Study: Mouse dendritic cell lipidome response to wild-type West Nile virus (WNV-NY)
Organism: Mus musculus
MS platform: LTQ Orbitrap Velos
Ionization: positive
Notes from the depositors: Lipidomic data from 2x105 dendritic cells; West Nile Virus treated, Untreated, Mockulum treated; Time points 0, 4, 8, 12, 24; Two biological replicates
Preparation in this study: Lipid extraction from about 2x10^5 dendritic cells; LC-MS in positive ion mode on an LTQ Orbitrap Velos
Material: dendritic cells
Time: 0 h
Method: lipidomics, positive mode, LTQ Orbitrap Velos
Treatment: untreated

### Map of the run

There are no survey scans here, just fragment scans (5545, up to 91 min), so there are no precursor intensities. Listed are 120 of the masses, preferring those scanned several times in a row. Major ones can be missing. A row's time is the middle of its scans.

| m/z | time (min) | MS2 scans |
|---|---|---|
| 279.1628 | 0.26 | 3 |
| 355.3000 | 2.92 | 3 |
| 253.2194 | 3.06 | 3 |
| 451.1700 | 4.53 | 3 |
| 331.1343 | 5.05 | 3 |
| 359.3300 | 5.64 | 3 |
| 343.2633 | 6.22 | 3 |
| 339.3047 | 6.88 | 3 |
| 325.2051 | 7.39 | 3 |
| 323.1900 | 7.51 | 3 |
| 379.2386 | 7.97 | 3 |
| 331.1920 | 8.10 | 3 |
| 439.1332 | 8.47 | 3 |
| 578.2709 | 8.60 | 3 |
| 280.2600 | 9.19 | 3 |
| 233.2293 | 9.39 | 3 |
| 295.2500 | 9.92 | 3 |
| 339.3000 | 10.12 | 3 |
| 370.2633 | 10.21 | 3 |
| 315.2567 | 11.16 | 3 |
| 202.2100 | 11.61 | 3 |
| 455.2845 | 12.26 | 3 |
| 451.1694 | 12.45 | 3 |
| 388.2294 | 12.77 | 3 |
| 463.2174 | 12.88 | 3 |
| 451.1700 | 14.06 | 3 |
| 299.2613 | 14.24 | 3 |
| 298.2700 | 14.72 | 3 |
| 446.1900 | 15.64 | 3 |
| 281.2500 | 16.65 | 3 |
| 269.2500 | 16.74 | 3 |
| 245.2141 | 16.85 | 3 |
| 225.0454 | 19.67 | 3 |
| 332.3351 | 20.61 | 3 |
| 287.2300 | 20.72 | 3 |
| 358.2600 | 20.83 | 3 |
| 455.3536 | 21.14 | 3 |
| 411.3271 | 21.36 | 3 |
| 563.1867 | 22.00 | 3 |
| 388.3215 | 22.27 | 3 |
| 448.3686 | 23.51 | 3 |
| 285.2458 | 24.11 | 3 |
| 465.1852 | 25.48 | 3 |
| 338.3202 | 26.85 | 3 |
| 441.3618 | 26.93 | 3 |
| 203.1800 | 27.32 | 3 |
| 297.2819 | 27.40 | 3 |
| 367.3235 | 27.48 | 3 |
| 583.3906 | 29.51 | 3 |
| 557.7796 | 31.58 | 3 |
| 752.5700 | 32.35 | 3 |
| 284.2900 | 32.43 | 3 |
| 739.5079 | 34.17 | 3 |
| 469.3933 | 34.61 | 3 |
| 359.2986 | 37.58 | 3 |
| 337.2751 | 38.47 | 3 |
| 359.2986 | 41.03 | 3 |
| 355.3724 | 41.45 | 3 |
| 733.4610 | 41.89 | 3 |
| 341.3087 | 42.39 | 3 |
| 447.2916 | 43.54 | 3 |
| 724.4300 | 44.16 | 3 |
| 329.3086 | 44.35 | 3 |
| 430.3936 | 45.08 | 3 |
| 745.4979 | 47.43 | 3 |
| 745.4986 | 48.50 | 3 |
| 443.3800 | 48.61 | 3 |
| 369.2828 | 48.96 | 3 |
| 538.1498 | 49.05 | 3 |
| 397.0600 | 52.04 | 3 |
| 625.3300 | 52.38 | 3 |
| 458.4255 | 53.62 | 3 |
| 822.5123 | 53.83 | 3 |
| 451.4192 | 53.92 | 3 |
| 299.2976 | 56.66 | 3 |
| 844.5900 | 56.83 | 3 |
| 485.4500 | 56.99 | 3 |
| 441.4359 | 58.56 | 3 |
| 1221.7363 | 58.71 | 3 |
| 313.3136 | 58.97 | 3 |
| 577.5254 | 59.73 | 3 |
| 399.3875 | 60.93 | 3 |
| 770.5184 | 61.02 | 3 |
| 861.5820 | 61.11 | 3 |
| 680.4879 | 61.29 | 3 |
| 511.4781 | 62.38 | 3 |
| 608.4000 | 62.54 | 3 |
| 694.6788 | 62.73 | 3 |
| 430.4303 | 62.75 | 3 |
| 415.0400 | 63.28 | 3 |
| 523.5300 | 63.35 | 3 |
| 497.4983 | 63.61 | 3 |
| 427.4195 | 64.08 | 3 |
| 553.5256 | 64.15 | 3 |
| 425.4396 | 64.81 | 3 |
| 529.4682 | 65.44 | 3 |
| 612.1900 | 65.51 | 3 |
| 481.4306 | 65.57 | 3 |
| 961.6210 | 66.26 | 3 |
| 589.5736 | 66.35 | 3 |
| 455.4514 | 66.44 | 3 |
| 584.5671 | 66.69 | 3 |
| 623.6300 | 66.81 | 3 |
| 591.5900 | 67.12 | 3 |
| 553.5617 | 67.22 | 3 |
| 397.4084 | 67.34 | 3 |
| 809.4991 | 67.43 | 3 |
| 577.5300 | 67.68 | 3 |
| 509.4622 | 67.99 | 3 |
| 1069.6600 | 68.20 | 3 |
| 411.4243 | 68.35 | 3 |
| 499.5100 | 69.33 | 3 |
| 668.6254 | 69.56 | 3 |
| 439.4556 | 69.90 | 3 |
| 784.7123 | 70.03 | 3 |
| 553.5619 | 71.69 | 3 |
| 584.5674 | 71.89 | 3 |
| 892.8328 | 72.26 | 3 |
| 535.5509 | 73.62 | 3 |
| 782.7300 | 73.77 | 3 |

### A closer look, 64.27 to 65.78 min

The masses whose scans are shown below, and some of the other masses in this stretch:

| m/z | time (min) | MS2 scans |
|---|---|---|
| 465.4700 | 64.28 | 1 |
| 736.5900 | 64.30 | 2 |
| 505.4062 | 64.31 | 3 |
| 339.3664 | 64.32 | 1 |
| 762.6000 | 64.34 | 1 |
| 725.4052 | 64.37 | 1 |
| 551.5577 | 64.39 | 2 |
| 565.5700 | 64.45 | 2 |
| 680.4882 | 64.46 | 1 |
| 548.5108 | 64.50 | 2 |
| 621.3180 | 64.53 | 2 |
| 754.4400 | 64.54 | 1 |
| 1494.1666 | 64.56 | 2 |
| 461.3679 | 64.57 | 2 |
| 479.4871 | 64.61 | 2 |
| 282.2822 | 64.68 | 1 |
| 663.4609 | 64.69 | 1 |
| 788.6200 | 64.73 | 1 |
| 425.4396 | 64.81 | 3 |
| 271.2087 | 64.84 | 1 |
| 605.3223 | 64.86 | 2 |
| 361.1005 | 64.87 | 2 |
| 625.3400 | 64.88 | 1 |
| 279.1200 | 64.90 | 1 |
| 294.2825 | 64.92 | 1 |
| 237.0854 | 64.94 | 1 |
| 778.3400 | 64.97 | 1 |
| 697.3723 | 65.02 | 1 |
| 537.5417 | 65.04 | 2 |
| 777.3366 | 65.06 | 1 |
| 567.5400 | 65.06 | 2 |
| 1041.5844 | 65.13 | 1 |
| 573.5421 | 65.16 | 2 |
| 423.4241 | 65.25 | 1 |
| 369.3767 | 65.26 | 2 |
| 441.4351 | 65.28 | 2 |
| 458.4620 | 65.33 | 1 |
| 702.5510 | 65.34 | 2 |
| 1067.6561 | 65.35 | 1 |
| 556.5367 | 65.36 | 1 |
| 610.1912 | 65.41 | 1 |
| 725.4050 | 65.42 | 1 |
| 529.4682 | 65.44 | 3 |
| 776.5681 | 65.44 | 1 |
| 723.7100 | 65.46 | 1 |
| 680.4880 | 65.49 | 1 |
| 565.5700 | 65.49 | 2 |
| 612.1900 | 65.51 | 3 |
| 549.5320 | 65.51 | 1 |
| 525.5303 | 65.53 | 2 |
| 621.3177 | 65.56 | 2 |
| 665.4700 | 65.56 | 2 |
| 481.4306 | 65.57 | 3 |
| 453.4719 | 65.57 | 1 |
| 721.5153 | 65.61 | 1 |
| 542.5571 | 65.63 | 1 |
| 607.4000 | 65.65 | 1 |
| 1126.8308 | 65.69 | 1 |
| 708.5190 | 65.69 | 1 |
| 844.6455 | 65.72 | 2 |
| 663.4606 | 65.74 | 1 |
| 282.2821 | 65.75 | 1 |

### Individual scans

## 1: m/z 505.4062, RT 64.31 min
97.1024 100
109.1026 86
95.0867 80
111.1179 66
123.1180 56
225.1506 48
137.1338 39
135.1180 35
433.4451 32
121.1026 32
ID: Tentative composition C30H53N2O4+. A better scan would help confirm this.
Structure candidates for C30H52N2O4 [M+H]+, most likely first: bis(3-cyclohexyl-3-pentylazetidin-1-yl), CCCCCC1(C2CCCCC2)CN(OC(=O)C(=O)ON2CC(CCCCC)(C3CCCCC3)C2)C1: 12% | other: 88%
Annotated peaks: 95.0867 C7H11+ | 97.1024 C7H13+ | 109.1026 C8H13+ | 111.1179 C8H15+ | 121.1026 C9H13+ | 123.1180 C9H15+ | 135.1180 C10H15+ | 137.1338 C10H17+ | 225.1506 C13H21O3+

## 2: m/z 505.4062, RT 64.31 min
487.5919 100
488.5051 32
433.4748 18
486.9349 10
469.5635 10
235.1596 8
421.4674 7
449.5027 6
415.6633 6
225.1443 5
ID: Tentative composition C30H53N2O4+. A better scan would help confirm this. Some main peaks are unassigned, so the spectrum may be mixed.

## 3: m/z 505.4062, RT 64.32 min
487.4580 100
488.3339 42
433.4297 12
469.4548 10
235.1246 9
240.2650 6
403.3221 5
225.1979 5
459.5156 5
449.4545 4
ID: Tentative composition C30H53N2O4+. A better scan would help confirm this. Some main peaks are unassigned, so the spectrum may be mixed.

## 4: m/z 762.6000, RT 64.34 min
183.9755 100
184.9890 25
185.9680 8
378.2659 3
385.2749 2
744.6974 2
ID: Tentative composition C42H85NO8P+. A better scan would help confirm this.

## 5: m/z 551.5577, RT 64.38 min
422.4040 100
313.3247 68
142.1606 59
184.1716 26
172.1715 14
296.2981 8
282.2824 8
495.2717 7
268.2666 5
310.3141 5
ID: Likely formula C35H70N2O2 ([M+H]+, ion C35H71N2O2+). Class: Fatty Acyls.
Annotated peaks: 142.1606 C9H20N+ | 172.1715 C10H22NO+ | 184.1716 C11H22NO+ | 268.2666 C17H34NO+ | 282.2824 C18H36NO+ | 296.2981 C19H38NO+ | 310.3141 C20H40NO+ | 313.3247 C19H41N2O+ | 422.4040 C27H52NO2+

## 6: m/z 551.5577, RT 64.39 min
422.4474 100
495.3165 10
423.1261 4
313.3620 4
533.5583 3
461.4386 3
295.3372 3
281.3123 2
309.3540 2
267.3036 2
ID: Ion formula C35H71N2O2+; adduct and structure open. A better scan would help confirm this.

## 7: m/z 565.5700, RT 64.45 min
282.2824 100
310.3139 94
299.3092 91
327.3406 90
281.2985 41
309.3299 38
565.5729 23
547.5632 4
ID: [M+H]+ of C36H72N2O2; probably N-[2-(hexadecanoylamino)ethyl]octadecanamide, CCCCCCCCCCCCCCCCCC(=O)NCCNC(=O)CCCCCCCCCCCCCCC or a near isomer. Class: Fatty Acyls.
Annotated peaks: 281.2985 C18H37N2+ | 282.2824 C18H36NO+ | 299.3092 C18H39N2O+ | 309.3299 C20H41N2+ | 310.3139 C20H40NO+ | 327.3406 C20H43N2O+ | 565.5729 C36H73N2O2+ precursor

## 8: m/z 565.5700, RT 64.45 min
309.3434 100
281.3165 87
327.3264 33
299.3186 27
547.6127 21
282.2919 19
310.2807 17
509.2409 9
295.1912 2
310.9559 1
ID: [M+H]+ of C36H72N2O2; a weak lead is N-[2-(hexadecanoylamino)ethyl]octadecanamide, CCCCCCCCCCCCCCCCCC(=O)NCCNC(=O)CCCCCCCCCCCCCCC or something close to it. A better scan would help confirm this.
Annotated peaks: 310.2807 C19H36NO2+ | 327.3264 C21H43O2+

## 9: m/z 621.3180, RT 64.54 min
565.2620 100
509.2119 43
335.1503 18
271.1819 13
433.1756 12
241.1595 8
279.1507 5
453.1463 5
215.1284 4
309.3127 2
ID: Ion formula C33H51O7P2+; adduct and structure open. A better scan would help confirm this.

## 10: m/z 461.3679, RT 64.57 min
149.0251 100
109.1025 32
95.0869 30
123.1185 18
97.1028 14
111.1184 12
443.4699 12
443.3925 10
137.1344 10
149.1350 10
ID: Tentative composition C29H49O4+. Class: Benzene and substituted derivatives. A better scan would help confirm this.
Structure candidates for C29H48O4 [M+H]+, most likely first: 2-henicosoxycarbonylbenzoic acid, CCCCCCCCCCCCCCCCCCCCCOC(=O)c1ccccc1C(=O)O: 8% | 1-O-decyl 2-O-undecyl benzene-1,2-dicarboxylate, CCCCCCCCCCCOC(=O)c1ccccc1C(=O)OCCCCCCCCCC: 5% | other: 87%
Annotated peaks: 95.0869 C7H11+ | 97.1028 C7H13+ | 109.1025 C8H13+ | 111.1184 C8H15+ | 123.1185 C9H15+ | 137.1344 C10H17+ | 149.0251 C8H5O3+ | 149.1350 C11H17+

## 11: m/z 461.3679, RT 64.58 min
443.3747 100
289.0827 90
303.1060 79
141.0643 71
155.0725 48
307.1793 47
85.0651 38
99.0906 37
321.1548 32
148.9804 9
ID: Tentative composition C29H49O4+. A better scan would help confirm this. Some main peaks are unassigned, so the spectrum may be mixed.

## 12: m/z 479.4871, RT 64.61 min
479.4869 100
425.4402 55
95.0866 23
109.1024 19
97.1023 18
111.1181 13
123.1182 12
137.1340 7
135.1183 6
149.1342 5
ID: Tentative composition C32H63O2+.
Annotated peaks: 95.0866 C7H11+ | 97.1023 C7H13+ | 109.1024 C8H13+ | 111.1181 C8H15+ | 123.1182 C9H15+ | 135.1183 C10H15+ | 137.1340 C10H17+ | 149.1342 C11H17+ | 425.4402 C28H57O2+ loss of C4H6 | 479.4869 C32H63O2+ precursor

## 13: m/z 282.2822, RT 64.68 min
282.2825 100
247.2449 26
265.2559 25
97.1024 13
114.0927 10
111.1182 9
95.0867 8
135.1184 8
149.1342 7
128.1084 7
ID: Likely the lipid FA 18:1 amide (C18H35NO, [M+H]+).
Annotated peaks: 95.0867 C7H11+ | 97.1024 C7H13+ | 111.1182 C8H15+ | 114.0927 C6H12NO+ | 128.1084 C7H14NO+ | 135.1184 C10H15+ | 149.1342 C11H17+ | 247.2449 C18H31+ loss of H2O + NH3 | 265.2559 C18H33O+ loss of NH3 | 282.2825 C18H36NO+ precursor

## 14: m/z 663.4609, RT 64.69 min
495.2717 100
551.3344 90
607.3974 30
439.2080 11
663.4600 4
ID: [M+H]+ of C42H63O4P, probably Tris(2,4-di-tert-butylphenyl)phosphate, CC(C)(C)c1ccc(OP(=O)(Oc2ccc(C(C)(C)C)cc2C(C)(C)C)Oc2ccc(C(C)(C)C)cc2C(C)(C)C)c(C(C)(C)C)c1. Class: Organic phosphoric acids and derivatives.
Structure candidates for C42H63O4P [M+H]+, most likely first: Tris(2,4-di-tert-butylphenyl)phosphate, CC(C)(C)c1ccc(OP(=O)(Oc2ccc(C(C)(C)C)cc2C(C)(C)C)Oc2ccc(C(C)(C)C)cc2C(C)(C)C)c(C(C)(C)C)c1: 80% | tris(3,5-ditert-butylphenyl) phosphate, CC(C)(C)c1cc(OP(=O)(Oc2cc(C(C)(C)C)cc(C(C)(C)C)c2)Oc2cc(C(C)(C)C)cc(C(C)(C)C)c2)cc(C(C)(C)C)c1: 4% | other: 16%
Annotated peaks: 439.2080 C26H32O4P+ | 495.2717 C30H40O4P+ | 551.3344 C34H48O4P+ | 607.3974 C38H56O4P+ loss of C4H8 | 663.4600 C42H64O4P+ precursor

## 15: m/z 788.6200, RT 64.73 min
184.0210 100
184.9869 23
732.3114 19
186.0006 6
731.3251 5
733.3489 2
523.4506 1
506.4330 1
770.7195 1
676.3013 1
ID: Tentative composition C44H87NO8P+. A better scan would help confirm this.

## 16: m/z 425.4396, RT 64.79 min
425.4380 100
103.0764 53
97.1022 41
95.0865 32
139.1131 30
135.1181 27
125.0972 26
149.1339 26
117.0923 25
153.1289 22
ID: [M+H]+ of C28H56O2; a weak lead is methyl heptacosanoate, CCCCCCCCCCCCCCCCCCCCCCCCCCC(=O)OC or something close to it.
Structure candidates for C28H56O2 [M+H]+, most likely first: methyl heptacosanoate, CCCCCCCCCCCCCCCCCCCCCCCCCCC(=O)OC: 14% | ethyl hexacosanoate, CCCCCCCCCCCCCCCCCCCCCCCCCC(=O)OCC: 4% | octacosanoate, CCCCCCCCCCCCCCCCCCCCCCCCCCCC(=O)O: 3% | other: 79%
Annotated peaks: 95.0865 C7H11+ | 97.1022 C7H13+ | 103.0764 C5H11O2+ | 117.0923 C6H13O2+ | 125.0972 C8H13O+ | 135.1181 C10H15+ | 139.1131 C9H15O+ | 149.1339 C11H17+ | 153.1289 C10H17O+ | 425.4380 C28H57O2+ precursor

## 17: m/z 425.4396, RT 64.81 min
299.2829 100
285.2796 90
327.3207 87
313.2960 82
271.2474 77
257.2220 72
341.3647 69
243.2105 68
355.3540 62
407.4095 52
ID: Ion formula C28H57O2+; adduct and structure open. A better scan would help confirm this. Some main peaks are unassigned, so the spectrum may be mixed.

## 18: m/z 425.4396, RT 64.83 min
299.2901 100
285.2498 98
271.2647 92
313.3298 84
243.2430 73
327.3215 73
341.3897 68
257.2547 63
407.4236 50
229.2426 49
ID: Ion formula C28H57O2+; adduct and structure open. A better scan would help confirm this. Some main peaks are unassigned, so the spectrum may be mixed.

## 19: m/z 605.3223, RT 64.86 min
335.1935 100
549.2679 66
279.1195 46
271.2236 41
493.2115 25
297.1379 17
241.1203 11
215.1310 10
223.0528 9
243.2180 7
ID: [M+H]+ of C33H50O6P2, probably Bis (2,4-di-tert-butylphenyl) pentaerythritol diphosphite, CC(C)(C)c1ccc(OP2OCC3(CO2)COP(Oc2ccc(C(C)(C)C)cc2C(C)(C)C)OC3)c(C(C)(C)C)c1. Class: Benzene and substituted derivatives. A better scan would help confirm this.
Structure candidates for C33H50O6P2 [M+H]+, most likely first: Bis (2,4-di-tert-butylphenyl) pentaerythritol diphosphite, CC(C)(C)c1ccc(OP2OCC3(CO2)COP(Oc2ccc(C(C)(C)C)cc2C(C)(C)C)OC3)c(C(C)(C)C)c1: 73% | other: 27%

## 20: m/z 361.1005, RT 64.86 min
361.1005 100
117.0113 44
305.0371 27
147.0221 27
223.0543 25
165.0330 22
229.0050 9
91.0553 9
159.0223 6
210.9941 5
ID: Reads as calcium adduct ion (CaC17H21O6+).

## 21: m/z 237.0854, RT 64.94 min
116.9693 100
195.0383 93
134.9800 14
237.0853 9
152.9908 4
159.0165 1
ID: Reads as calcium adduct ion (CaC8H21O3S+). A better scan would help confirm this.

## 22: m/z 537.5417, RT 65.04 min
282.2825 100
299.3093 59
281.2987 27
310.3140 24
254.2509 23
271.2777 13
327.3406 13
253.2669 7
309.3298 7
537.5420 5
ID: Likely formula C34H68N2O2 ([M+H]+, ion C34H69N2O2+). Class: Fatty Acyls.
Annotated peaks: 253.2669 C16H33N2+ | 254.2509 C16H32NO+ | 271.2777 C16H35N2O+ | 281.2987 C18H37N2+ | 282.2825 C18H36NO+ | 299.3093 C18H39N2O+ | 309.3298 C20H41N2+ | 310.3140 C20H40NO+ | 327.3406 C20H43N2O+ | 537.5420 C34H69N2O2+ precursor

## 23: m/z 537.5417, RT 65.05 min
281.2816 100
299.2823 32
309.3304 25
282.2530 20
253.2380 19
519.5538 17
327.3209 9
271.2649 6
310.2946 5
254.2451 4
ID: Ion formula C34H69N2O2+; adduct and structure open. A better scan would help confirm this.

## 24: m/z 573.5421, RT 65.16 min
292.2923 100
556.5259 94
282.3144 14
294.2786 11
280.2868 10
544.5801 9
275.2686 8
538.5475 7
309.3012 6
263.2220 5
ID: Ion formula C37H69N2O2+; adduct and structure open. A better scan would help confirm this.

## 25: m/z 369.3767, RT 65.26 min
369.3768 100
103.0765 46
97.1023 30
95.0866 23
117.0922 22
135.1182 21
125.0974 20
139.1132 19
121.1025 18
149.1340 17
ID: [M+H]+ of C24H48O2; a weak lead is Methyl tricosanoate, CCCCCCCCCCCCCCCCCCCCCCC(=O)OC or something close to it. Class: Fatty Acyls.
Structure candidates for C24H48O2 [M+H]+, most likely first: Methyl tricosanoate, CCCCCCCCCCCCCCCCCCCCCCC(=O)OC: 40% | Ethyl docosanoate, CCCCCCCCCCCCCCCCCCCCCC(=O)OCC: 5% | other: 55%
Annotated peaks: 95.0866 C7H11+ | 97.1023 C7H13+ | 103.0765 C5H11O2+ | 117.0922 C6H13O2+ | 121.1025 C9H13+ | 125.0974 C8H13O+ | 135.1182 C10H15+ | 139.1132 C9H15O+ | 149.1340 C11H17+ | 369.3768 C24H49O2+ precursor

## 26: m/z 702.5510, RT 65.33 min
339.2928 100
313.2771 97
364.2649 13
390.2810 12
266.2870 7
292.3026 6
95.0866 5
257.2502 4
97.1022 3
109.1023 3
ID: Ion formula C39H77NO7P+; adduct and structure open. Class: Glycerophospholipids.
Annotated peaks: 95.0866 C7H11+ | 266.2870 C18H36N+ | 292.3026 C20H38N+ | 313.2771 C19H37O3+ | 339.2928 C21H39O3+ | 390.2810 C20H41NO4P+

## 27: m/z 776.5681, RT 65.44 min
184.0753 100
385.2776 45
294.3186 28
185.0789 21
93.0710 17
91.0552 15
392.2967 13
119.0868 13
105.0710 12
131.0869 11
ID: Ion formula C45H79NO7P+; adduct and structure open. Class: Glycerophospholipids.
Annotated peaks: 91.0552 C7H7+ | 93.0710 C7H9+ | 105.0710 C8H9+ | 119.0868 C9H11+ | 131.0869 C10H11+ | 184.0753 C5H15NO4P+ | 294.3186 C20H40N+

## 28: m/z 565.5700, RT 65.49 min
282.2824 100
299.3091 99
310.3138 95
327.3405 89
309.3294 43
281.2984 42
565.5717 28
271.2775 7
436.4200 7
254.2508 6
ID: [M+H]+ of C36H72N2O2; probably N-[2-(hexadecanoylamino)ethyl]octadecanamide, CCCCCCCCCCCCCCCCCC(=O)NCCNC(=O)CCCCCCCCCCCCCCC or a near isomer.
Annotated peaks: 254.2508 C16H32NO+ | 271.2775 C16H35N2O+ | 281.2984 C18H37N2+ | 282.2824 C18H36NO+ | 299.3091 C18H39N2O+ | 309.3294 C20H41N2+ | 310.3138 C20H40NO+ | 327.3405 C20H43N2O+ | 436.4200 C28H54NO2+ | 565.5717 C36H73N2O2+ precursor

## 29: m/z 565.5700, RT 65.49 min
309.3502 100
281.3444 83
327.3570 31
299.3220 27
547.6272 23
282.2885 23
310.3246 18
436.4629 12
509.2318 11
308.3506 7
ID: Ion formula C36H73N2O2+; adduct and structure open. A better scan would help confirm this.

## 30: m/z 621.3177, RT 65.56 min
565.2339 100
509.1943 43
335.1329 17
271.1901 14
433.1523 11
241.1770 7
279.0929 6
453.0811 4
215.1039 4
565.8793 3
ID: Ion formula C33H51O7P2+; adduct and structure open. A better scan would help confirm this.

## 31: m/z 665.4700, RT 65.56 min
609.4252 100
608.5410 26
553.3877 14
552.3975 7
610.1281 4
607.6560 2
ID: Tentative composition C42H64O4P+. The selected precursor is its M+2 isotope peak.

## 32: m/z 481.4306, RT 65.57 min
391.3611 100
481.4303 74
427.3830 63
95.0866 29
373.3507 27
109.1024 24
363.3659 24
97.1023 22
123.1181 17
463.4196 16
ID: Ion formula C30H57O4+; adduct and structure open.
Annotated peaks: 95.0866 C7H11+ | 97.1023 C7H13+ | 109.1024 C8H13+ | 123.1181 C9H15+ | 363.3659 C25H47O+ | 391.3611 C26H47O2+ loss of C4H10O2 | 427.3830 C26H51O4+ loss of C4H6 | 463.4196 C30H55O3+ loss of H2O | 481.4303 C30H57O4+ precursor

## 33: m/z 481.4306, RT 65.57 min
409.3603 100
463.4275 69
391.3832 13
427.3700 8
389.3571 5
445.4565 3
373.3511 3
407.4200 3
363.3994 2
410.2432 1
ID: Ion formula C30H57O4+; adduct and structure open. A better scan would help confirm this. Some main peaks are unassigned, so the spectrum may be mixed.

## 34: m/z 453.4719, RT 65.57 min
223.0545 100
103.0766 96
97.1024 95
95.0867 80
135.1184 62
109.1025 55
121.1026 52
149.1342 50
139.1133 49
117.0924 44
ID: Tentative composition C30H61O2+. Class: Fatty Acyls.
Annotated peaks: 95.0867 C7H11+ | 97.1024 C7H13+ | 103.0766 C5H11O2+ | 109.1025 C8H13+ | 117.0924 C6H13O2+ | 121.1026 C9H13+ | 135.1184 C10H15+ | 139.1133 C9H15O+ | 149.1342 C11H17+

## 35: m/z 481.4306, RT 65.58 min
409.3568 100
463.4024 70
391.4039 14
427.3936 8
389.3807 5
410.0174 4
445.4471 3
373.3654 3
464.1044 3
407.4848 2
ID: Ion formula C30H57O4+; adduct and structure open. A better scan would help confirm this. Some main peaks are unassigned, so the spectrum may be mixed.

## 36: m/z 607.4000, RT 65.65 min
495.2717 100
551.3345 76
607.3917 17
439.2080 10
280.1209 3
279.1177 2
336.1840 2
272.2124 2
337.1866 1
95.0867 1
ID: Tentative composition C38H56O4P+. A better scan would help confirm this.
Annotated peaks: 439.2080 C26H32O4P+ | 495.2717 C30H40O4P+ | 551.3345 C34H48O4P+ loss of C4H8 | 607.3917 C38H56O4P+ precursor

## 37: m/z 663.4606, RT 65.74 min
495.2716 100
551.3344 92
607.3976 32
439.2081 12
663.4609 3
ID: [M+H]+ of C42H63O4P, probably Tris(2,4-di-tert-butylphenyl)phosphate, CC(C)(C)c1ccc(OP(=O)(Oc2ccc(C(C)(C)C)cc2C(C)(C)C)Oc2ccc(C(C)(C)C)cc2C(C)(C)C)c(C(C)(C)C)c1. Class: Organic phosphoric acids and derivatives.
Structure candidates for C42H63O4P [M+H]+, most likely first: Tris(2,4-di-tert-butylphenyl)phosphate, CC(C)(C)c1ccc(OP(=O)(Oc2ccc(C(C)(C)C)cc2C(C)(C)C)Oc2ccc(C(C)(C)C)cc2C(C)(C)C)c(C(C)(C)C)c1: 80% | tris(3,5-ditert-butylphenyl) phosphate, CC(C)(C)c1cc(OP(=O)(Oc2cc(C(C)(C)C)cc(C(C)(C)C)c2)Oc2cc(C(C)(C)C)cc(C(C)(C)C)c2)cc(C(C)(C)C)c1: 4% | other: 16%
Annotated peaks: 439.2081 C26H32O4P+ | 495.2716 C30H40O4P+ | 551.3344 C34H48O4P+ | 607.3976 C38H56O4P+ loss of C4H8 | 663.4609 C42H64O4P+ precursor

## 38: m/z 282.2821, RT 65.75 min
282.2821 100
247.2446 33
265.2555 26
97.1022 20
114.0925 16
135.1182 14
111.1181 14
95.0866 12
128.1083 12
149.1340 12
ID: Likely the lipid FA 18:1 amide (C18H35NO, [M+H]+).
Annotated peaks: 95.0866 C7H11+ | 97.1022 C7H13+ | 111.1181 C8H15+ | 114.0925 C6H12NO+ | 128.1083 C7H14NO+ | 135.1182 C10H15+ | 149.1340 C11H17+ | 247.2446 C18H31+ loss of H2O + NH3 | 265.2555 C18H33O+ loss of NH3 | 282.2821 C18H36NO+ precursor

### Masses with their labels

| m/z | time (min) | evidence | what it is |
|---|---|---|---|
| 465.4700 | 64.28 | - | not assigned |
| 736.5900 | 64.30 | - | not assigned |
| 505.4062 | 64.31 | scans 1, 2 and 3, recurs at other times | tentatively C30H53N2O4+ (perhaps background, or a peak's tail) |
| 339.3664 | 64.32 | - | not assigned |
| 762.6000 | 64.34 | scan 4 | tentatively C42H85NO8P+ |
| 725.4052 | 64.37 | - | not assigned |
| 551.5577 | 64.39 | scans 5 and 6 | probably C35H70N2O2 [M+H]+ |
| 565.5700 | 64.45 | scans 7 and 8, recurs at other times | likely N-[2-(hexadecanoylamino)ethyl]octadecanamide or an isomer, C36H72N2O2 [M+H]+, usually a lab contaminant (perhaps background, or a peak's tail) |
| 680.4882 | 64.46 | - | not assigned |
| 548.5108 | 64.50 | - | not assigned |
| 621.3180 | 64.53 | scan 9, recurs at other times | probably C33H51O7P2+ (perhaps background, or a peak's tail) |
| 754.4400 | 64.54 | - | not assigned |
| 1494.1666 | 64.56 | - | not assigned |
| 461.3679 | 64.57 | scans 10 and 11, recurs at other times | tentatively C29H49O4+ (perhaps background, or a peak's tail) |
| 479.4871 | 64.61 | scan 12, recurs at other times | tentatively C32H63O2+ (perhaps background, or a peak's tail) |
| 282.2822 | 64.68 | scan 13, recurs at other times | likely FA 18:1 amide, C18H35NO [M+H]+, usually a lab contaminant (perhaps background, or a peak's tail) |
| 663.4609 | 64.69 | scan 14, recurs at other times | likely Tris(2,4-di-tert-butylphenyl)phosphate, C42H63O4P [M+H]+, usually a lab contaminant (perhaps background, or a peak's tail) |
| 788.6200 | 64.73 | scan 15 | tentatively C44H87NO8P+ |
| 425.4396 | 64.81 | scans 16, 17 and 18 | tentatively methyl heptacosanoate or an isomer, C28H56O2 [M+H]+ |
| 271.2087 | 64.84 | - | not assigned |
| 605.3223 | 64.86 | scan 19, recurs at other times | likely Bis (2,4-di-tert-butylphenyl) pentaerythritol diphosphite, C33H50O6P2 [M+H]+, usually a lab contaminant (perhaps background, or a peak's tail) |
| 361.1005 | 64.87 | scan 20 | probably a calcium adduct ion |
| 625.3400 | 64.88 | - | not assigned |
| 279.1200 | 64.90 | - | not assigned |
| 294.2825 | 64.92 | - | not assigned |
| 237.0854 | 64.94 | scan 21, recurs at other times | probably a calcium adduct ion (perhaps background, or a peak's tail) |
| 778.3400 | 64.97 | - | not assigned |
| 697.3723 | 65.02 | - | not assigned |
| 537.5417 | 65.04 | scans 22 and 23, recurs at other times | probably C34H68N2O2 [M+H]+ (perhaps background, or a peak's tail) |
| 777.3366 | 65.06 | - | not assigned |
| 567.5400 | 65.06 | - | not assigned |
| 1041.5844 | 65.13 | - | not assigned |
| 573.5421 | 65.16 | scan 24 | probably C37H69N2O2+ |
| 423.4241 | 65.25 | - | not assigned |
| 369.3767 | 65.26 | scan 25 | tentatively Methyl tricosanoate or an isomer, C24H48O2 [M+H]+ |
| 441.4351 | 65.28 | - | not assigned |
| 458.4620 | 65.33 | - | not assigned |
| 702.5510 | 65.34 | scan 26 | C39H77NO7P+ |
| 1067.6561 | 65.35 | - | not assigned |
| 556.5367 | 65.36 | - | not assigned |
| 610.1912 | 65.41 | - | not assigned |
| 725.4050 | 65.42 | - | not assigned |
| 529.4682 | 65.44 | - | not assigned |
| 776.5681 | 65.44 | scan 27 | C45H79NO7P+ |
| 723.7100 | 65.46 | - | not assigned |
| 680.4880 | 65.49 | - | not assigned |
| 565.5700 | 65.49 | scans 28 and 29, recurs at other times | likely N-[2-(hexadecanoylamino)ethyl]octadecanamide or an isomer, C36H72N2O2 [M+H]+, usually a lab contaminant (perhaps background, or a peak's tail) |
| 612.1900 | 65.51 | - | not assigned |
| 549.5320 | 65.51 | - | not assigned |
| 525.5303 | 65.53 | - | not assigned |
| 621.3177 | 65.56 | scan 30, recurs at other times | probably C33H51O7P2+ (perhaps background, or a peak's tail) |
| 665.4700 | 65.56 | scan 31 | perhaps an isotope peak of C42H64O4P+ |
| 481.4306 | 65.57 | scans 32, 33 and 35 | C30H57O4+ |
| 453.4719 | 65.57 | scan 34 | tentatively C30H61O2+ |
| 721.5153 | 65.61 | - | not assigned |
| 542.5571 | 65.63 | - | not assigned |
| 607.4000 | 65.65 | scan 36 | tentatively C38H56O4P+ |
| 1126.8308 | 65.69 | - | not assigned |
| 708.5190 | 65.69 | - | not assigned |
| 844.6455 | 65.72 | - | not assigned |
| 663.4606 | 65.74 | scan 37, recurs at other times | likely Tris(2,4-di-tert-butylphenyl)phosphate, C42H63O4P [M+H]+, usually a lab contaminant (perhaps background, or a peak's tail) |
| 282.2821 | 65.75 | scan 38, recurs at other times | likely FA 18:1 amide, C18H35NO [M+H]+, usually a lab contaminant (perhaps background, or a peak's tail) |